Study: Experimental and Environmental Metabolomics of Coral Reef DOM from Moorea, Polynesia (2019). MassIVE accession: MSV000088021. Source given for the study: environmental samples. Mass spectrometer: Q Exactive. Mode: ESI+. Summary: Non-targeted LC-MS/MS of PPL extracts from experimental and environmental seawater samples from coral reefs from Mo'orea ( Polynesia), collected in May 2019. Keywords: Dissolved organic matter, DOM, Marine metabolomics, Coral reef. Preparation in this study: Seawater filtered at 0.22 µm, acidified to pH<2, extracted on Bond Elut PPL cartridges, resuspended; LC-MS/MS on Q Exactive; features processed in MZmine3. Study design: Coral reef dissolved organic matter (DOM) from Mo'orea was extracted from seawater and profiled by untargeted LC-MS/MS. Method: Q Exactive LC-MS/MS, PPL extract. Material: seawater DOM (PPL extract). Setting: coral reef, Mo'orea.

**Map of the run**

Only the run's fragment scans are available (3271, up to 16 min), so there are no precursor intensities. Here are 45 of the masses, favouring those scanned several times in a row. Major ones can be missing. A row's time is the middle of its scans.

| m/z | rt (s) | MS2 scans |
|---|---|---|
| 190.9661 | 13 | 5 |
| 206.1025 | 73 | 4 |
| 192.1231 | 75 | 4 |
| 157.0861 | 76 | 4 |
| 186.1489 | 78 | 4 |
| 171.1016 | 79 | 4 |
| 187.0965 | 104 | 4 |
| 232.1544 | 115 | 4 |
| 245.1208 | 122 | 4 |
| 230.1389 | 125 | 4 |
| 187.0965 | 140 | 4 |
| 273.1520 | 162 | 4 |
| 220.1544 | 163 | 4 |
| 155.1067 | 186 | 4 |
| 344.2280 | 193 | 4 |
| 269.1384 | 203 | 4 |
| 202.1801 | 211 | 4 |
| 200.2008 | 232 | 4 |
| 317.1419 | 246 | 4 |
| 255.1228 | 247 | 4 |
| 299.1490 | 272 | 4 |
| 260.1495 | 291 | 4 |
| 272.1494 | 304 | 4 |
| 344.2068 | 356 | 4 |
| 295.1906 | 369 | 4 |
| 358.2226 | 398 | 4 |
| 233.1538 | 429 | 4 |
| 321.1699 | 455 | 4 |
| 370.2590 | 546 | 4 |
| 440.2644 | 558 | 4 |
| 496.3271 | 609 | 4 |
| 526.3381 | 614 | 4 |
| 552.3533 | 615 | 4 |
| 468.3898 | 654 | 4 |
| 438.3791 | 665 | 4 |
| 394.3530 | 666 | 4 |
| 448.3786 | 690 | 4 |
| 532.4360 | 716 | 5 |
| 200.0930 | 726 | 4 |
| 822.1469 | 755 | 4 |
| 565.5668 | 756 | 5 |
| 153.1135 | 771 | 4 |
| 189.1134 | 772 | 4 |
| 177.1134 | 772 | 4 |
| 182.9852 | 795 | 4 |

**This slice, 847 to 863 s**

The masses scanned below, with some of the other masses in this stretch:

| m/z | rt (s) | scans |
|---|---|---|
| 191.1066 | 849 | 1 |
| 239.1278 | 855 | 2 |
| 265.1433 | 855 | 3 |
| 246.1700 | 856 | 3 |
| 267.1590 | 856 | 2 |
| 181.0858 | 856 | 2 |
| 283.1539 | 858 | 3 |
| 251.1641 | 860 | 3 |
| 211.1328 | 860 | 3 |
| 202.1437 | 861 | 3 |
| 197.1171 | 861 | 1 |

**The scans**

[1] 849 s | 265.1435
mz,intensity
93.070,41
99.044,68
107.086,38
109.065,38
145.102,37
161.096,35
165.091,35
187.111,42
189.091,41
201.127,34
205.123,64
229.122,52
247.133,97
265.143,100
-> Composition C15H21O4+; not identified further.
Peak formulas, by exact mass:
  93.070 C7H9+
  99.044 C5H7O2+
  107.086 C8H11+
  109.065 C7H9O+
  161.096 C11H13O+
  187.111 C13H15O+ (C2H6O3 lost)
  189.091 C12H13O2+ (C3H8O2 lost)
  201.127 C14H17O+ (CH2O2 + H2O lost)
  205.123 C13H17O2+ (C2H4O2 lost)
  229.122 C15H17O2+ (2 H2O lost)
  247.133 C15H19O3+ (H2O lost)
  265.143 C15H21O4+ precursor

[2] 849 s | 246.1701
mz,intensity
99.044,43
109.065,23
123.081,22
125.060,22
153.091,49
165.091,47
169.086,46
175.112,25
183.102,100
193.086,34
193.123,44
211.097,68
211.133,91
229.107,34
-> Ion C12H24NO4+, likely [M+NH4]+ of C12H20O4; structure open.
Peak formulas, by exact mass:
  99.044 C5H7O2+
  109.065 C7H9O+
  169.086 C9H13O3+
  175.112 C12H15O+
  183.102 C10H15O3+
  193.123 C12H17O2+ (2 H2O + NH3 lost)
  211.133 C12H19O3+ (H2O + NH3 lost)

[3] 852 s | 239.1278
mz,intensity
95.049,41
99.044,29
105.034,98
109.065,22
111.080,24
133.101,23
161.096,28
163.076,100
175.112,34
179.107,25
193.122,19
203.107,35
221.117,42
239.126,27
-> Ion C13H19O4+, likely [M+H]+ of C13H18O4; structure open.
Peak formulas, by exact mass:
  95.049 C6H7O+
  99.044 C5H7O2+
  105.034 C7H5O+
  109.065 C7H9O+
  111.080 C7H11O+
  161.096 C11H13O+ (C2H6O3 lost)
  163.076 C10H11O2+ (C3H8O2 lost)
  175.112 C12H15O+ (CH2O2 + H2O lost)
  179.107 C11H15O2+ (C2H4O2 lost)
  193.122 C12H17O2+ (CH2O2 lost)
  203.107 C13H15O2+ (2 H2O lost)
  221.117 C13H17O3+ (H2O lost)
  239.126 C13H19O4+ precursor

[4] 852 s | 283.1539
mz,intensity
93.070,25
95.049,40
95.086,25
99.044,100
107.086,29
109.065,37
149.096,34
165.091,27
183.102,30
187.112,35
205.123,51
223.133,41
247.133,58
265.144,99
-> Composition C15H23O5+; not identified further.
Peak formulas, by exact mass:
  93.070 C7H9+
  95.049 C6H7O+
  95.086 C7H11+
  99.044 C5H7O2+
  107.086 C8H11+
  109.065 C7H9O+
  183.102 C10H15O3+
  187.112 C13H15O+
  205.123 C13H17O2+ (C2H6O3 lost)
  223.133 C13H19O3+ (C2H4O2 lost)
  247.133 C15H19O3+ (2 H2O lost)
  265.144 C15H21O4+ (H2O lost)

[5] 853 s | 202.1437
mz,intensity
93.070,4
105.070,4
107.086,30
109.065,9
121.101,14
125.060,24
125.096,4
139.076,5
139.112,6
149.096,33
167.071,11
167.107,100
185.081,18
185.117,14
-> Ion C10H20NO3+, likely [M+NH4]+ of C10H16O3; structure open. Likely class: Lactones.
Peak formulas, by exact mass:
  107.086 C8H11+
  109.065 C7H9O+
  139.112 C9H15O+ (CH5NO2 lost)
  185.117 C10H17O3+ (NH3 lost)
Ranked candidates for C10H16O3 [M+NH4]+:
  CC(=O)CCCCC1CCC(=O)O1 (in silico), p=17%
  CC(=O)CCC1CC(=O)OC1(C)C, p=3%
  6,6-dimethyl-5-(2-oxopropyl)oxan-2-one, CC(=O)CC1CCC(=O)OC1(C)C, p=3%
  something else, p=77%

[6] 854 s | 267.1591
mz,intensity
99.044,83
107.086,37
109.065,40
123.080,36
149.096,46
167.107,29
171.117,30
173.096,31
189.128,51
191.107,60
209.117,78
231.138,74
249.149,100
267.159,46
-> Composition C15H23O4+; not identified further.
Peak formulas, by exact mass:
  99.044 C5H7O2+
  107.086 C8H11+
  109.065 C7H9O+
  171.117 C13H15+
  173.096 C12H13O+
  189.128 C13H17O+ (C2H6O3 lost)
  191.107 C12H15O2+ (C3H8O2 lost)
  209.117 C12H17O3+ (C3H6O lost)
  231.138 C15H19O2+ (2 H2O lost)
  249.149 C15H21O3+ (H2O lost)
  267.159 C15H23O4+ precursor

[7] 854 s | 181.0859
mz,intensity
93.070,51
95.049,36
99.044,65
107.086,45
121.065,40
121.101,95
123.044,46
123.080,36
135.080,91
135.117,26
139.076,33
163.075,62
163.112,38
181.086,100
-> Composition C10H13O3+; not identified further.
Peak formulas, by exact mass:
  93.070 C7H9+ (C3H4O3 lost)
  95.049 C6H7O+ (C4H6O2 lost)
  99.044 C5H7O2+ (C5H6O lost)
  107.086 C8H11+ (C2H2O3 lost)
  123.044 C7H7O2+ (C3H6O lost)
  163.075 C10H11O2+ (H2O lost)
  181.086 C10H13O3+ precursor

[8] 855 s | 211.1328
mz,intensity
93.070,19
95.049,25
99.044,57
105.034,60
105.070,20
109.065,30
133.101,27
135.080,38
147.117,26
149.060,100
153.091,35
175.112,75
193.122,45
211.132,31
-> Composition C12H19O3+; not identified further.
Peak formulas, by exact mass:
  93.070 C7H9+
  95.049 C6H7O+
  99.044 C5H7O2+
  105.034 C7H5O+
  105.070 C8H9+
  109.065 C7H9O+
  147.117 C11H15+ (CH2O2 + H2O lost)
  149.060 C9H9O2+
  175.112 C12H15O+ (2 H2O lost)
  193.122 C12H17O2+ (H2O lost)
  211.132 C12H19O3+ precursor

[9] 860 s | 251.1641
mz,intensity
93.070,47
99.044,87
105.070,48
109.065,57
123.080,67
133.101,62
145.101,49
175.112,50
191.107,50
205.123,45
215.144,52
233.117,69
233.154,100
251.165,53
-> Ion C15H23O3+, likely [M+H]+ of C15H22O3; structure open.
Peak formulas, by exact mass:
  93.070 C7H9+
  99.044 C5H7O2+
  105.070 C8H9+
  109.065 C7H9O+
  175.112 C12H15O+ (C3H8O2 lost)
  191.107 C12H15O2+ (C3H8O lost)
  205.123 C13H17O2+ (C2H6O lost)
  215.144 C15H19O+ (2 H2O lost)
  233.154 C15H21O2+ (H2O lost)
  251.165 C15H23O3+ precursor

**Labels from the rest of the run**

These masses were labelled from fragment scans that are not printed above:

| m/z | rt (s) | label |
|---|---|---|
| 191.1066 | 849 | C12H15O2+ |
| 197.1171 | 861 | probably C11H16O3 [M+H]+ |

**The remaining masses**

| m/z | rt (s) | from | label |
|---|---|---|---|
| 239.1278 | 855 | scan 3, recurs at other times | probably C13H18O4 [M+H]+ (perhaps background, or a peak's tail) |
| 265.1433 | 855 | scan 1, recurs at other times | C15H21O4+ (perhaps background, or a peak's tail) |
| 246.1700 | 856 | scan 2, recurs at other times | probably C12H20O4 [M+NH4]+ (perhaps background, or a peak's tail) |
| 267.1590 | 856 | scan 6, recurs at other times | C15H23O4+ (perhaps background, or a peak's tail) |
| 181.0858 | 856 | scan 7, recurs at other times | C10H13O3+ (perhaps background, or a peak's tail) |
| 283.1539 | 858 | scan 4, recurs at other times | C15H23O5+ (perhaps background, or a peak's tail) |
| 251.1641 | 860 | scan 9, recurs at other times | probably C15H22O3 [M+H]+ (perhaps background, or a peak's tail) |
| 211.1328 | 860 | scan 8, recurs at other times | C12H19O3+ (perhaps background, or a peak's tail) |
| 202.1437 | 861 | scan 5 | probably C10H16O3 [M+NH4]+ |